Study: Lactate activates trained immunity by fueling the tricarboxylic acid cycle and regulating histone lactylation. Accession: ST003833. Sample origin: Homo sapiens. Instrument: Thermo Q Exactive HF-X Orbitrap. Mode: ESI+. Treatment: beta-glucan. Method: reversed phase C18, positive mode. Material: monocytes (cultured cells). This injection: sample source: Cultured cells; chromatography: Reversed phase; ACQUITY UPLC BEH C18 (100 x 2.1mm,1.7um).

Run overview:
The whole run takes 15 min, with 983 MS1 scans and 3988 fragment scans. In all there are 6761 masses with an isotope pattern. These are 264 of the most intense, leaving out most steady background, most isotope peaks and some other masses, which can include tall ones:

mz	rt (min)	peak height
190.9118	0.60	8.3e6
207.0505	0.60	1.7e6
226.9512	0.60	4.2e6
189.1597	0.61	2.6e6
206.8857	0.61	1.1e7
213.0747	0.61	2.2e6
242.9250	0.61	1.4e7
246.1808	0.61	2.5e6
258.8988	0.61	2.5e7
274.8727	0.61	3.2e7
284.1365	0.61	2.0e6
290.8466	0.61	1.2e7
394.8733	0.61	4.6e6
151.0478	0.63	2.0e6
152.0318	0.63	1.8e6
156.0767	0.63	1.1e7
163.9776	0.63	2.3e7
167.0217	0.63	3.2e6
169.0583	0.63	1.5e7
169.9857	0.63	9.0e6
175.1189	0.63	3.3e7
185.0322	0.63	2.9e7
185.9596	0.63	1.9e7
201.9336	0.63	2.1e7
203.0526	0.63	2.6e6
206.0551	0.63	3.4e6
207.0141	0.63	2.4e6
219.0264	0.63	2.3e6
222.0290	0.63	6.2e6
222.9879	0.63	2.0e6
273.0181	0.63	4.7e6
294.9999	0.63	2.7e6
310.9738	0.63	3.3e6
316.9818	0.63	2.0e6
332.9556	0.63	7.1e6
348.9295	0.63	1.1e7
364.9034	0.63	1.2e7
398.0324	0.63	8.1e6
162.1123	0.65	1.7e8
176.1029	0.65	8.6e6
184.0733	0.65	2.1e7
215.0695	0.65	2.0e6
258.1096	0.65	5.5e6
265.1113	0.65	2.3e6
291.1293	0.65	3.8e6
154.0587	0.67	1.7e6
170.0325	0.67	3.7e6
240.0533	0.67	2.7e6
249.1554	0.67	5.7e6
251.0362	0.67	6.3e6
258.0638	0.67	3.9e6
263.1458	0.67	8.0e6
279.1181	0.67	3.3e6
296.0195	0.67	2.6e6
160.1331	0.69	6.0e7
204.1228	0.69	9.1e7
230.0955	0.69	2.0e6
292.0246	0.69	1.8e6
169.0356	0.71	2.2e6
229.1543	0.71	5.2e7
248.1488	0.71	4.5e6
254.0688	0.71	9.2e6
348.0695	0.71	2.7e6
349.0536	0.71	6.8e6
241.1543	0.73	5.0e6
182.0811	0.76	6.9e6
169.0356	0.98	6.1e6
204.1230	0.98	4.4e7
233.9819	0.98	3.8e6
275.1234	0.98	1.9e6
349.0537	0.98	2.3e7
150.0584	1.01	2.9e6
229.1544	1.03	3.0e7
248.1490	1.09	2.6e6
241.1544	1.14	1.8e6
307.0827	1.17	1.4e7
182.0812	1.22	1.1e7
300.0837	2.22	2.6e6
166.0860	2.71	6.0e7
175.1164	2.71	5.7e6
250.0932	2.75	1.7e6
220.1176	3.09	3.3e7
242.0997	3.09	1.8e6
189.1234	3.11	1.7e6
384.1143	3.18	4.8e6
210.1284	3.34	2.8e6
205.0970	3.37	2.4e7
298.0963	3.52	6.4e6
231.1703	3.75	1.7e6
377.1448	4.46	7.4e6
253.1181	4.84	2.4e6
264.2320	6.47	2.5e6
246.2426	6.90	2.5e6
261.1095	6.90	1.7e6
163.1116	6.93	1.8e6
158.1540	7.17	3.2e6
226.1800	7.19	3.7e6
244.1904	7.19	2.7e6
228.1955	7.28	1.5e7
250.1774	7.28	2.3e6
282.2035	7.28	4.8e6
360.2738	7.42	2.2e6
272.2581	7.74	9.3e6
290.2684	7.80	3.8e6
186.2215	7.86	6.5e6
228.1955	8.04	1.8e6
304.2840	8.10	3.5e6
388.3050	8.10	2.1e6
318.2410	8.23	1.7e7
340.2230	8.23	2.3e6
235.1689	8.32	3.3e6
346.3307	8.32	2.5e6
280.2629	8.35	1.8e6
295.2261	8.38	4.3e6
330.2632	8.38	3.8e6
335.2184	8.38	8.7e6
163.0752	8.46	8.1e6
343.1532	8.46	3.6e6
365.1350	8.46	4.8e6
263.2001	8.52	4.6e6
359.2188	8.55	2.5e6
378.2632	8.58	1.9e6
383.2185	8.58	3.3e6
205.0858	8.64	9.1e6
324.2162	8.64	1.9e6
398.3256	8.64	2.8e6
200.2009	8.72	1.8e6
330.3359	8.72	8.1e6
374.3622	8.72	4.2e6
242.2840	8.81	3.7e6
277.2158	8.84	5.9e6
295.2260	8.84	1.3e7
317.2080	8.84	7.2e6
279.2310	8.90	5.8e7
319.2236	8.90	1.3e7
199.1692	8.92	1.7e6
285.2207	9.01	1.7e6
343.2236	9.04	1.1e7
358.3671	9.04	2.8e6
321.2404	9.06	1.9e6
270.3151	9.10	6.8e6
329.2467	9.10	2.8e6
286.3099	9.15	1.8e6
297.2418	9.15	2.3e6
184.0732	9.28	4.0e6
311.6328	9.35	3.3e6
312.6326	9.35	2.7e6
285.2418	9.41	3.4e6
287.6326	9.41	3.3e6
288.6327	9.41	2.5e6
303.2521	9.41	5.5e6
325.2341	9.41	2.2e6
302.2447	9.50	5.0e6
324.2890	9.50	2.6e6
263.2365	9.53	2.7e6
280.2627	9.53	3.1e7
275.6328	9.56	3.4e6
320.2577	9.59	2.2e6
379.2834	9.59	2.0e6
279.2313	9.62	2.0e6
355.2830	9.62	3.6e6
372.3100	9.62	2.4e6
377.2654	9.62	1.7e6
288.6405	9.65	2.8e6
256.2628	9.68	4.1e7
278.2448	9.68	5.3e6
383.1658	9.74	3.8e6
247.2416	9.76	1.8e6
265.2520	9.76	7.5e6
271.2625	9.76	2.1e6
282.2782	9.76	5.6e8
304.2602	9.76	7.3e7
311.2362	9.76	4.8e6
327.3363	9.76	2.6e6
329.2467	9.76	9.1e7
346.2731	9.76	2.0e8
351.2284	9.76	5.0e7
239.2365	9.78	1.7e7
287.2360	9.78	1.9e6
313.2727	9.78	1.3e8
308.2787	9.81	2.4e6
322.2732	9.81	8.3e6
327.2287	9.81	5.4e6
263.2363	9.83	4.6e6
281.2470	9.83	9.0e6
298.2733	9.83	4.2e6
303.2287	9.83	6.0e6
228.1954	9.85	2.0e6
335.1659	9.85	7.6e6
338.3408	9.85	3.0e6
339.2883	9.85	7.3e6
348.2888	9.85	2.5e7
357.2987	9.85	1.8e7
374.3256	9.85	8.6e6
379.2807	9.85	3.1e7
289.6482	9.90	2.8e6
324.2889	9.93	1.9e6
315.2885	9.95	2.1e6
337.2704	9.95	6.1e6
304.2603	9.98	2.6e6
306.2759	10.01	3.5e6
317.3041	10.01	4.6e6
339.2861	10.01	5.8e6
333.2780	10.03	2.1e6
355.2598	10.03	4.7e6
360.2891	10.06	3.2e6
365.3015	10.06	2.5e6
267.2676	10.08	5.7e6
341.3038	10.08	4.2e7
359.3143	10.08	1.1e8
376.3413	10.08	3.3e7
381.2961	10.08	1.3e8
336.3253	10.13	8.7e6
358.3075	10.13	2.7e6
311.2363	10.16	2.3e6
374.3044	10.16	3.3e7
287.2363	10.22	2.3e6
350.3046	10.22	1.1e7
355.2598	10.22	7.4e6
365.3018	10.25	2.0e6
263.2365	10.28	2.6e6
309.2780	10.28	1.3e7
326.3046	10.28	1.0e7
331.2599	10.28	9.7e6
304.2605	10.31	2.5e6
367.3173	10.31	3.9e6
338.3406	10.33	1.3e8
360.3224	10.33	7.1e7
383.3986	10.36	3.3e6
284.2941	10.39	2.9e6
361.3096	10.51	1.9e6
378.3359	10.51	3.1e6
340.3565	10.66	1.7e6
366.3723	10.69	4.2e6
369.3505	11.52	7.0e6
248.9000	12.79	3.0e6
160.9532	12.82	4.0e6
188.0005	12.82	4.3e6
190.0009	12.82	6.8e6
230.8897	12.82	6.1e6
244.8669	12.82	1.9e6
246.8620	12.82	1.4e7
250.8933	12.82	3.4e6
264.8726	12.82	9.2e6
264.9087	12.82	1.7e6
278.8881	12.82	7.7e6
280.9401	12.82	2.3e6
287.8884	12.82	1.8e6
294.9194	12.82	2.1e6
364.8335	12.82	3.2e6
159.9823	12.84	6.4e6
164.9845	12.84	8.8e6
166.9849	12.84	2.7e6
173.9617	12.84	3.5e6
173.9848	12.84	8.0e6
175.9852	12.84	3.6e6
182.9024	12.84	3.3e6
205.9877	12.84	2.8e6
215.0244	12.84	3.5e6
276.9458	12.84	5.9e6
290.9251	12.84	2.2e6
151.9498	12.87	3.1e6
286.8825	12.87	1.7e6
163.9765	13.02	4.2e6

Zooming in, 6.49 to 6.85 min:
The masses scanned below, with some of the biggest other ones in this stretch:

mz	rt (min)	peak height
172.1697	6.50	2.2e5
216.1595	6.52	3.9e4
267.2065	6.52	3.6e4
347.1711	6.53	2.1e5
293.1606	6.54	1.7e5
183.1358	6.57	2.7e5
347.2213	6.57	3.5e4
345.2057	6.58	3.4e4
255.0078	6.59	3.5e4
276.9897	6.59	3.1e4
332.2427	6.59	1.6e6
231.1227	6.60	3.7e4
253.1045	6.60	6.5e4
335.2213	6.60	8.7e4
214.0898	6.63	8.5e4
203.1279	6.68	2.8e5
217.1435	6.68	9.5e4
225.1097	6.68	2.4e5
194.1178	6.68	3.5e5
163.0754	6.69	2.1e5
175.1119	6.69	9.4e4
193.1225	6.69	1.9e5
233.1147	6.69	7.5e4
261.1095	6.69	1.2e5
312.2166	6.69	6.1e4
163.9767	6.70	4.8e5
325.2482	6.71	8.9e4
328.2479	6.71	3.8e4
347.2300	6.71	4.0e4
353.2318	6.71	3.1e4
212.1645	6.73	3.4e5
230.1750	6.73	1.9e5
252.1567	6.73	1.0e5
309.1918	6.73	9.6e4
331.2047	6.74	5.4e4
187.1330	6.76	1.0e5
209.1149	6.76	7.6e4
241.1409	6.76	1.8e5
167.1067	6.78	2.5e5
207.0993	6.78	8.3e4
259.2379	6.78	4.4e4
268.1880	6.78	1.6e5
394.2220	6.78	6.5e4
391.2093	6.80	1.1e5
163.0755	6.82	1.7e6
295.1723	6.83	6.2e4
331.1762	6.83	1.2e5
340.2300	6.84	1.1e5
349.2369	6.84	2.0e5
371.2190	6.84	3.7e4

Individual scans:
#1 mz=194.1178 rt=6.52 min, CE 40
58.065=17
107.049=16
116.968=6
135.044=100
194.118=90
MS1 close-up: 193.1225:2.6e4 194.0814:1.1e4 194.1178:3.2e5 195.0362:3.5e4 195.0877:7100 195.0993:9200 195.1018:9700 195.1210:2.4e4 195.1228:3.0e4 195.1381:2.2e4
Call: Tentatively (4-carboxyphenyl)methyl-trimethylazanium, C[N+](C)(C)Cc1ccc(C(=O)O)cc1 (C11H16NO2, [M]+).
Annotated peaks: m/z 58.065 C3H8N+ (loss of C8H8O2); m/z 107.049 C7H7O+ (loss of C4H9NO); m/z 135.044 C8H7O2+ (loss of C3H9N); m/z 194.118 C11H16NO2+ precursor
Candidates for C11H16NO2 [M]+, with the chance of each: (4-carboxyphenyl)methyl-trimethylazanium, C[N+](C)(C)Cc1ccc(C(=O)O)cc1, p=58%; (3-carboxyphenyl)methyl-trimethylazanium, C[N+](C)(C)Cc1cccc(C(=O)O)c1, p=6%; none of these, p=36%

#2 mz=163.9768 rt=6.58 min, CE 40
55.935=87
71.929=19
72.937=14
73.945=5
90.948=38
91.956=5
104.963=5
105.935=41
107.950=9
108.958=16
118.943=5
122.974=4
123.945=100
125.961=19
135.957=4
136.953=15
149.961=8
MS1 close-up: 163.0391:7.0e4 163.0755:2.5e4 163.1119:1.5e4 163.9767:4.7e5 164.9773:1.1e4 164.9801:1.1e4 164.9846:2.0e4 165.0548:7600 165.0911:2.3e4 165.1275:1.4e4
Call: Reads as inorganic or metal-containing ion.

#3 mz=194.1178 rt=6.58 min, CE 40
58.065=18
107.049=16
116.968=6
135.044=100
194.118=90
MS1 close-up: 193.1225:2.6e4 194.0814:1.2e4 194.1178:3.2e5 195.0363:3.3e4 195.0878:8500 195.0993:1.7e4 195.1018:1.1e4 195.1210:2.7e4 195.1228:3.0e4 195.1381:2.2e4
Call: Tentatively (4-carboxyphenyl)methyl-trimethylazanium, C[N+](C)(C)Cc1ccc(C(=O)O)cc1 (C11H16NO2, [M]+).
Annotated peaks: m/z 58.065 C3H8N+ (loss of C8H8O2); m/z 107.049 C7H7O+ (loss of C4H9NO); m/z 135.044 C8H7O2+ (loss of C3H9N); m/z 194.118 C11H16NO2+ precursor
Candidates for C11H16NO2 [M]+, with the chance of each: (4-carboxyphenyl)methyl-trimethylazanium, C[N+](C)(C)Cc1ccc(C(=O)O)cc1, p=57%; (3-carboxyphenyl)methyl-trimethylazanium, C[N+](C)(C)Cc1cccc(C(=O)O)c1, p=6%; none of these, p=37%

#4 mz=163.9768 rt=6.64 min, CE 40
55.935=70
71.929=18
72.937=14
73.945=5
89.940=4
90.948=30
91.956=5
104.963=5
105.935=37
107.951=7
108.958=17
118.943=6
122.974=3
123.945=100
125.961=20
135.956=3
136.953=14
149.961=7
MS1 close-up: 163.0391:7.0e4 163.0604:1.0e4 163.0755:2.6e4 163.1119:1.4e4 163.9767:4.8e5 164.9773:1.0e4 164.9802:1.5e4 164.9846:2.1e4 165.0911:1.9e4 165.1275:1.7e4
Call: Reads as inorganic or metal-containing ion.

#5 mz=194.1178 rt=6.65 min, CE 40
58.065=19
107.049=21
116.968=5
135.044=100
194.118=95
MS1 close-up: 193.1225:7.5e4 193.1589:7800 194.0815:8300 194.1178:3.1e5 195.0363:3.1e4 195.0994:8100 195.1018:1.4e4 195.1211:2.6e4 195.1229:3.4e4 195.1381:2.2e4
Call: Tentatively (4-carboxyphenyl)methyl-trimethylazanium, C[N+](C)(C)Cc1ccc(C(=O)O)cc1 (C11H16NO2, [M]+).
Annotated peaks: m/z 58.065 C3H8N+ (loss of C8H8O2); m/z 107.049 C7H7O+ (loss of C4H9NO); m/z 135.044 C8H7O2+ (loss of C3H9N); m/z 194.118 C11H16NO2+ precursor
Candidates for C11H16NO2 [M]+, with the chance of each: (4-carboxyphenyl)methyl-trimethylazanium, C[N+](C)(C)Cc1ccc(C(=O)O)cc1, p=58%; (3-carboxyphenyl)methyl-trimethylazanium, C[N+](C)(C)Cc1cccc(C(=O)O)c1, p=6%; none of these, p=36%

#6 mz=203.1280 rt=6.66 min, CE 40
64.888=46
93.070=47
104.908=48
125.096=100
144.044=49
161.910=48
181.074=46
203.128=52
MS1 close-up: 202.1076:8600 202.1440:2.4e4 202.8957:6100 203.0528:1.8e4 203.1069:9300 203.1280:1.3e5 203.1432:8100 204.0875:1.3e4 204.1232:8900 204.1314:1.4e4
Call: Best ion formula, uncertain: C10H19O4+. Possibly formed in the source.

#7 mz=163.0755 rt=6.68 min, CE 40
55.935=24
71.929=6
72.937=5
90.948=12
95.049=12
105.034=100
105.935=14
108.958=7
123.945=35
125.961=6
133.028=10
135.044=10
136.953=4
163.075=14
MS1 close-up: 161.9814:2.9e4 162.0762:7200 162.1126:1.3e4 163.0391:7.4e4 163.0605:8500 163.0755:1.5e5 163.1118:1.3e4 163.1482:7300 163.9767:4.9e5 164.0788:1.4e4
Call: Best ion formula, uncertain: C10H11O2+.
Annotated peaks: m/z 95.049 C6H7O+ (loss of C4H4O); m/z 105.034 C7H5O+ (loss of C3H6O); m/z 133.028 C8H5O2+ (loss of C2H6); m/z 135.044 C8H7O2+ (loss of C2H4); m/z 163.075 C10H11O2+ precursor
Candidates for C10H10O2 [M+H]+, with the chance of each: Allyl benzoate, C=CCOC(=O)c1ccccc1, p=11%; Benzoylacetone, CC(=O)CC(=O)c1ccccc1, p=6%; none of these, p=83%

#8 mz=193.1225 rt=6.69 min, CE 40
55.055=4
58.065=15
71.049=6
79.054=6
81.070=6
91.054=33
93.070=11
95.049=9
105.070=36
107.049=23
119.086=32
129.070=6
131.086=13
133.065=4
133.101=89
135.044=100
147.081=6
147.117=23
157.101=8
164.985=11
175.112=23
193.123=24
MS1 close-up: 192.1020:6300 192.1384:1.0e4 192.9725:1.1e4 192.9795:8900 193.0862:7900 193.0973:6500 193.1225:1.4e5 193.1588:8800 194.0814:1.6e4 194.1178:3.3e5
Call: The ion is C12H17O2+.
Annotated peaks: m/z 55.055 C4H7+ (loss of C8H10O2); m/z 71.049 C4H7O+ (loss of C8H10O); m/z 79.054 C6H7+ (loss of C6H10O2); m/z 81.070 C6H9+ (loss of C6H8O2); m/z 91.054 C7H7+ (loss of C5H10O2); m/z 93.070 C7H9+ (loss of C5H8O2); m/z 95.049 C6H7O+ (loss of C6H10O); m/z 105.070 C8H9+ (loss of C4H8O2); m/z 107.049 C7H7O+ (loss of C5H10O); m/z 119.086 C9H11+ (loss of C3H6O2); m/z 129.070 C10H9+; m/z 131.086 C10H11+ (loss of C2H6O2); m/z 133.065 C9H9O+ (loss of C3H8O); m/z 133.101 C10H13+ (loss of C2H4O2); m/z 135.044 C8H7O2+ (loss of C4H10); m/z 147.081 C10H11O+ (loss of C2H6O); m/z 147.117 C11H15+ (loss of CH2O2); m/z 157.101 C12H13+ (loss of 2 H2O); m/z 175.112 C12H15O+ (loss of H2O); m/z 193.123 C12H17O2+ precursor
Candidates for C12H16O2 [M+H]+, with the chance of each: CC(=O)OC1CC2CC1C1CC=CC21, p=21%; C=C(C)C1C=CC2(C)OC(=O)CC2C1, p=6%; none of these, p=73%

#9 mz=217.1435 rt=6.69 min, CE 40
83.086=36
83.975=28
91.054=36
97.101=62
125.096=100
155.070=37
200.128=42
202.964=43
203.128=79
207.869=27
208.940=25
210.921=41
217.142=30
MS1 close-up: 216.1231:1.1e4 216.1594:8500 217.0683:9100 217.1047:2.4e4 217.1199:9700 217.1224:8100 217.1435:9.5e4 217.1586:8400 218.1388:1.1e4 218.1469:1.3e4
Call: Best ion formula, uncertain: C11H21O4+. The spectrum may be mixed.
Annotated peaks: m/z 83.086 C6H11+ (loss of C5H10O4); m/z 91.054 C7H7+; m/z 97.101 C7H13+ (loss of C4H8O4); m/z 125.096 C8H13O+ (loss of C3H8O3); m/z 155.070 C8H11O3+; m/z 203.128 C10H19O4+ (loss of CH2); m/z 217.142 C11H21O4+ precursor
Candidates for C11H20O4 [M+H]+, with the chance of each: Dimethyl azelate, COC(=O)CCCCCCCC(=O)OC, p=22%; none of these, p=78%

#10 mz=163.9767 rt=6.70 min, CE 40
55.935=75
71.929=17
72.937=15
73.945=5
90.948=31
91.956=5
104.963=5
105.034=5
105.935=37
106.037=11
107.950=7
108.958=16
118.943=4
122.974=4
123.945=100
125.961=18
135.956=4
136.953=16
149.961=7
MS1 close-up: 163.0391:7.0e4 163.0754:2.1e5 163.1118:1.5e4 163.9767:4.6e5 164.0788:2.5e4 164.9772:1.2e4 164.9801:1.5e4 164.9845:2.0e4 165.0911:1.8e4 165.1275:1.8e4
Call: Reads as inorganic or metal-containing ion.

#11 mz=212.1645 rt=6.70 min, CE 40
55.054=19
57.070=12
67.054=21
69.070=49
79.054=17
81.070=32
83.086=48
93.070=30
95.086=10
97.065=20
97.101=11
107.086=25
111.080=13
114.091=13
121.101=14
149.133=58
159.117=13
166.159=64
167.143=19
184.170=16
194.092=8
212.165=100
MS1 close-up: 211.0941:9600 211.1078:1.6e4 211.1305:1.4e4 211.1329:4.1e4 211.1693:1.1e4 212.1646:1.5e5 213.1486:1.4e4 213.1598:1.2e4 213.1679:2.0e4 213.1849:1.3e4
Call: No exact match. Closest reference: Dodecanedioic acid, O=C(O)CCCCCCCCCCC(=O)O ([M+H-H2O]+ 213.1485), shifted by -0.9840 (+HN -O). That gives C12H22NO2+. Treat the relationship as a lead only.
Annotated peaks: m/z 55.054 C4H7+ (loss of C8H15NO2); m/z 57.070 C4H9+ (loss of C8H13NO2); m/z 67.054 C5H7+ (loss of C7H15NO2); m/z 69.070 C5H9+ (loss of C7H13NO2); m/z 79.054 C6H7+ (loss of C6H15NO2); m/z 81.070 C6H9+ (loss of C6H13NO2); m/z 83.086 C6H11+ (loss of C6H11NO2); m/z 93.070 C7H9+ (loss of C5H13NO2); m/z 95.086 C7H11+ (loss of C5H11NO2); m/z 97.065 C6H9O+ (loss of C6H13NO); m/z 97.101 C7H13+ (loss of C5H9NO2); m/z 107.086 C8H11+ (loss of C4H11NO2); m/z 111.080 C7H11O+ (loss of C5H11NO); m/z 114.091 C6H12NO+ (loss of C6H10O); m/z 121.101 C9H13+ (loss of C3H9NO2); m/z 149.133 C11H17+ (loss of CH5NO2); m/z 159.117 C12H15+ (loss of 2 H2O + NH3); m/z 166.159 C11H20N+ (loss of CH2O2); m/z 167.143 C11H19O+ (loss of CH3NO); m/z 212.165 C12H22NO2+ precursor

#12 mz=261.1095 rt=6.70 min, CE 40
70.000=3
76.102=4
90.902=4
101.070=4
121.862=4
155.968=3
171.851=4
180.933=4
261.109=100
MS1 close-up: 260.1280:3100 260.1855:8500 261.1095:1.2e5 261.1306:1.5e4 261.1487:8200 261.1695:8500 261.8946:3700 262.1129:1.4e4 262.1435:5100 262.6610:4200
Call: The ion is C13H18NaO4+. This ion alone may not settle the call.

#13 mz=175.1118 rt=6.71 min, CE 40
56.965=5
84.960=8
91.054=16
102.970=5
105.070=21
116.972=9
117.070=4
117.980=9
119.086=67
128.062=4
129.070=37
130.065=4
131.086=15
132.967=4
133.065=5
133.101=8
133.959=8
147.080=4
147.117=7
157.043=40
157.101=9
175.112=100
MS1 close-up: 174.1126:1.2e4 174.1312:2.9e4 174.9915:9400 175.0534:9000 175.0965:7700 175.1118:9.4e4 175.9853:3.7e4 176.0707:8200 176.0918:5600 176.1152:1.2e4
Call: The ion is C12H15O+.
Annotated peaks: m/z 91.054 C7H7+ (loss of C5H8O); m/z 105.070 C8H9+ (loss of C4H6O); m/z 117.070 C9H9+ (loss of C3H6O); m/z 119.086 C9H11+ (loss of C3H4O); m/z 129.070 C10H9+ (loss of C2H6O); m/z 131.086 C10H11+ (loss of C2H4O); m/z 133.065 C9H9O+ (loss of C3H6); m/z 133.101 C10H13+ (loss of C2H2O); m/z 147.080 C10H11O+ (loss of C2H4); m/z 147.117 C11H15+ (loss of CO); m/z 157.101 C12H13+ (loss of H2O); m/z 175.112 C12H15O+ precursor
Candidates for C12H14O [M+H]+, with the chance of each: 5,7-dimethyl-3,4-dihydro-2H-naphthalen-1-one, Cc1cc(C)c2c(c1)C(=O)CCC2, p=10%; 2,5,7-trimethyl-2,3-dihydroinden-1-one, Cc1cc(C)c2c(c1)CC(C)C2=O, p=4%; none of these, p=86%

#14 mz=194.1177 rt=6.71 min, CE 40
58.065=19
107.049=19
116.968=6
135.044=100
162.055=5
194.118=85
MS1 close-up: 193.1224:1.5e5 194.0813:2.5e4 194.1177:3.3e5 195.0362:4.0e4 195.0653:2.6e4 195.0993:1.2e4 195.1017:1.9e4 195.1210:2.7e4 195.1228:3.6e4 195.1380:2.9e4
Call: Tentatively (4-carboxyphenyl)methyl-trimethylazanium, C[N+](C)(C)Cc1ccc(C(=O)O)cc1 (C11H16NO2, [M]+).
Annotated peaks: m/z 58.065 C3H8N+ (loss of C8H8O2); m/z 107.049 C7H7O+ (loss of C4H9NO); m/z 135.044 C8H7O2+ (loss of C3H9N); m/z 194.118 C11H16NO2+ precursor
Candidates for C11H16NO2 [M]+, with the chance of each: (4-carboxyphenyl)methyl-trimethylazanium, C[N+](C)(C)Cc1ccc(C(=O)O)cc1, p=56%; (3-carboxyphenyl)methyl-trimethylazanium, C[N+](C)(C)Cc1cccc(C(=O)O)c1, p=6%; none of these, p=38%

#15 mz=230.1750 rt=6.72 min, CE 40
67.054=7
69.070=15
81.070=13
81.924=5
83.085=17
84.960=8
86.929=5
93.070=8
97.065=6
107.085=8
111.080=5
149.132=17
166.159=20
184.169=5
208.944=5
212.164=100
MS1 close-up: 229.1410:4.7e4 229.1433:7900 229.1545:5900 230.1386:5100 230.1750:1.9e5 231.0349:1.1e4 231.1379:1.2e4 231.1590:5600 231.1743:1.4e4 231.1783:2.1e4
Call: C12H24NO3+; most likely C12H23NO3 as [M+H]+. No structure assigned. Likely class: Fatty Acyls.
Annotated peaks: m/z 67.054 C5H7+ (loss of C7H17NO3); m/z 69.070 C5H9+ (loss of C7H15NO3); m/z 81.070 C6H9+ (loss of C6H15NO3); m/z 83.085 C6H11+ (loss of C6H13NO3); m/z 93.070 C7H9+; m/z 97.065 C6H9O+ (loss of C6H15NO2); m/z 107.085 C8H11+; m/z 111.080 C7H11O+ (loss of C5H13NO2); m/z 149.132 C11H17+; m/z 166.159 C11H20N+ (loss of CH2O2 + H2O); m/z 184.169 C11H22NO+ (loss of CH2O2); m/z 212.164 C12H22NO2+ (loss of H2O)
Candidates for C12H23NO3 [M+H]+, with the chance of each: 12-amino-12-oxododecanoic acid, NC(=O)CCCCCCCCCCC(=O)O (in silico), p=21%; none of these, p=79%

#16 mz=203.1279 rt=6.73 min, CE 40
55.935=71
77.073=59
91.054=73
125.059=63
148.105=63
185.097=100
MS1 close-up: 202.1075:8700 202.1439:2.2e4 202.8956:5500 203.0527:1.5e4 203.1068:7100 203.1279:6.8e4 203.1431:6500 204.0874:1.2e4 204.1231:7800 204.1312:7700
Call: Best ion formula, uncertain: C10H19O4+. This ion alone may not settle the call.

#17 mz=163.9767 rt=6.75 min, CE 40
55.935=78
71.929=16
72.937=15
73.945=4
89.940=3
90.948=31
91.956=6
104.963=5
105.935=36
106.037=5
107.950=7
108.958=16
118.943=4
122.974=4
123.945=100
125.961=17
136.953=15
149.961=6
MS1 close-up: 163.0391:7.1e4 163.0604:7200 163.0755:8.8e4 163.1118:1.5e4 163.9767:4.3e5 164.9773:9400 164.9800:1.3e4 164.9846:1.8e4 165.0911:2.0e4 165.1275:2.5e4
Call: Reads as inorganic or metal-containing ion.

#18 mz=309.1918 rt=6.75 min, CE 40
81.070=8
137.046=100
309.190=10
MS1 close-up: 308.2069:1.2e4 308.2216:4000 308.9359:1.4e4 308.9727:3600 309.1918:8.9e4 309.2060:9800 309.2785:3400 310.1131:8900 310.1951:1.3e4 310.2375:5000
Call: Formula candidates: C15H25N4O3+ 0.72. The first would be C15H24N4O3 as [M+H]+. Under C15H25N4O3+: fragments: 137.046 C5H5N4O+, 81.070 C6H9+. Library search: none.

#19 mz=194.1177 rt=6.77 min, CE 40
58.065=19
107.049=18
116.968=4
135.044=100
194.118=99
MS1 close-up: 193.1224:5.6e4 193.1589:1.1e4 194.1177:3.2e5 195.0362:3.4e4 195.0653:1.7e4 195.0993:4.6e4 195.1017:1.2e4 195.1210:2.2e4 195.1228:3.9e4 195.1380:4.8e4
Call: Tentatively (4-carboxyphenyl)methyl-trimethylazanium, C[N+](C)(C)Cc1ccc(C(=O)O)cc1 (C11H16NO2, [M]+).
Annotated peaks: m/z 58.065 C3H8N+ (loss of C8H8O2); m/z 107.049 C7H7O+ (loss of C4H9NO); m/z 135.044 C8H7O2+ (loss of C3H9N); m/z 194.118 C11H16NO2+ precursor
Candidates for C11H16NO2 [M]+, with the chance of each: (4-carboxyphenyl)methyl-trimethylazanium, C[N+](C)(C)Cc1ccc(C(=O)O)cc1, p=57%; (3-carboxyphenyl)methyl-trimethylazanium, C[N+](C)(C)Cc1cccc(C(=O)O)c1, p=6%; none of these, p=37%

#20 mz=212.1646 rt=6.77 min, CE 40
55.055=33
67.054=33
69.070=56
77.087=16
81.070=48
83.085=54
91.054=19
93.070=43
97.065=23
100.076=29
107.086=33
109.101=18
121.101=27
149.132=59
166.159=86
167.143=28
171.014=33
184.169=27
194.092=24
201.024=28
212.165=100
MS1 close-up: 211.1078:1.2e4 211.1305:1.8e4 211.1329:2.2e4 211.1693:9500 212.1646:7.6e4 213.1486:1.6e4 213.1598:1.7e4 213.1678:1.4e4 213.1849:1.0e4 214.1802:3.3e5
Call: Appears at about the same time as scan 15, and together they fit one molecule, C12H23NO3, as [M+H]+ there and [M+H-H2O]+ here. The ion is then C12H22NO2+.
Annotated peaks: m/z 55.055 C4H7+ (loss of C8H15NO2); m/z 67.054 C5H7+ (loss of C7H15NO2); m/z 69.070 C5H9+ (loss of C7H13NO2); m/z 81.070 C6H9+ (loss of C6H13NO2); m/z 83.085 C6H11+ (loss of C6H11NO2); m/z 91.054 C7H7+; m/z 93.070 C7H9+ (loss of C5H13NO2); m/z 97.065 C6H9O+ (loss of C6H13NO); m/z 100.076 C5H10NO+ (loss of C7H12O); m/z 107.086 C8H11+ (loss of C4H11NO2); m/z 109.101 C8H13+ (loss of C4H9NO2); m/z 121.101 C9H13+ (loss of C3H9NO2); m/z 149.132 C11H17+ (loss of CH5NO2); m/z 166.159 C11H20N+ (loss of CH2O2); m/z 167.143 C11H19O+ (loss of CH3NO); m/z 184.169 C11H22NO+ (loss of CO); m/z 212.165 C12H22NO2+ precursor

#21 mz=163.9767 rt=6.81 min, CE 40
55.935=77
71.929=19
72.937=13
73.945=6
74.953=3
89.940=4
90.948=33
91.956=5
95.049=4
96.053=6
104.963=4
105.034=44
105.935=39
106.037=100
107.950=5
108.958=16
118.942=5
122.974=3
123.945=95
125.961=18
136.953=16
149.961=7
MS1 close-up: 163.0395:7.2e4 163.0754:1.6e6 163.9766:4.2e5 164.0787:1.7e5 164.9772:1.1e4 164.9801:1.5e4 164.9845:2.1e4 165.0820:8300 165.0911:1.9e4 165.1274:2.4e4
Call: Reads as inorganic or metal-containing ion.

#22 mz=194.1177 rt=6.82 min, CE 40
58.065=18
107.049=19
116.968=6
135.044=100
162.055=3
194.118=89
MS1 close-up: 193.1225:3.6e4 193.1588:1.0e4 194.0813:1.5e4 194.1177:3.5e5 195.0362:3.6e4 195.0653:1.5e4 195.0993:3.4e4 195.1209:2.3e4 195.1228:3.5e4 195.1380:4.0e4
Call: Tentatively (4-carboxyphenyl)methyl-trimethylazanium, C[N+](C)(C)Cc1ccc(C(=O)O)cc1 (C11H16NO2, [M]+).
Annotated peaks: m/z 58.065 C3H8N+ (loss of C8H8O2); m/z 107.049 C7H7O+ (loss of C4H9NO); m/z 135.044 C8H7O2+ (loss of C3H9N); m/z 194.118 C11H16NO2+ precursor
Candidates for C11H16NO2 [M]+, with the chance of each: (4-carboxyphenyl)methyl-trimethylazanium, C[N+](C)(C)Cc1ccc(C(=O)O)cc1, p=57%; (3-carboxyphenyl)methyl-trimethylazanium, C[N+](C)(C)Cc1cccc(C(=O)O)c1, p=6%; none of these, p=37%

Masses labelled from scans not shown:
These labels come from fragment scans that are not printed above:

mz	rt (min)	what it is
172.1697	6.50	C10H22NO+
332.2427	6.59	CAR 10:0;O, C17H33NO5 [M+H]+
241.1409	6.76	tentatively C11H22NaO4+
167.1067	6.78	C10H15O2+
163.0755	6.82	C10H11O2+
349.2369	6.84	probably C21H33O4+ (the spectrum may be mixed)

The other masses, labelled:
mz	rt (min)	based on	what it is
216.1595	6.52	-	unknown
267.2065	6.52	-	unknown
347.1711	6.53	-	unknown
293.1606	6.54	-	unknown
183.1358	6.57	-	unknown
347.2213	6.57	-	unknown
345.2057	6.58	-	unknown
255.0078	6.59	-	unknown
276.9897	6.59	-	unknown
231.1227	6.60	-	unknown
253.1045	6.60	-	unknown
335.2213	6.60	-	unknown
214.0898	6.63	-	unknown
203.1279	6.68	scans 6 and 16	tentatively C10H19O4+
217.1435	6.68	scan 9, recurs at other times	tentatively C11H21O4+ (the spectrum may be mixed) (perhaps background, or a peak's tail)
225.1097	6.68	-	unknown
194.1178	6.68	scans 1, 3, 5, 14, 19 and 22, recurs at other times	tentatively (4-carboxyphenyl)methyl-trimethylazanium, C11H16NO2 [M]+, usually a lab contaminant (perhaps background, or a peak's tail)
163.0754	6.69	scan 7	tentatively C10H11O2+
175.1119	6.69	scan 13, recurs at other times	C12H15O+ (perhaps background, or a peak's tail)
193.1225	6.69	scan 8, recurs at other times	C12H17O2+ (perhaps background, or a peak's tail)
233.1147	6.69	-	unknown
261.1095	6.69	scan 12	probably C13H18NaO4+
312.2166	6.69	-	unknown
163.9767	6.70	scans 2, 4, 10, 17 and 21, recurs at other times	probably an inorganic or metal-containing ion (perhaps background, or a peak's tail)
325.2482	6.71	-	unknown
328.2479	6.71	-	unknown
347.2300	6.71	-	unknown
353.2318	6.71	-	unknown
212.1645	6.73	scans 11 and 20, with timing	probably [M+H-H2O]+ of the molecule that gives 230.1750 (C12H23NO3)
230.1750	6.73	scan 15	probably C12H23NO3 [M+H]+
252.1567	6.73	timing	probably [M+Na]+ of the molecule that gives 230.1750 (C12H23NO3)
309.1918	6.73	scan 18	unknown
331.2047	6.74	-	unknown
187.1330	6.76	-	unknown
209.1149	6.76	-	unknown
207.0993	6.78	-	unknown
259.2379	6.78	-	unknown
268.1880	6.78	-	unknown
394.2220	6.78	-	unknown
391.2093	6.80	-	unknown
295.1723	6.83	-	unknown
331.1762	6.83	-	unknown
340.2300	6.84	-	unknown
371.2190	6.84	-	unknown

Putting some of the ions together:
- At 6.73 min, 3 masses probably come from one molecule, C12H23NO3: 230.1750 [M+H]+, 252.1567 [M+Na]+ and 212.1645 [M+H-H2O]+.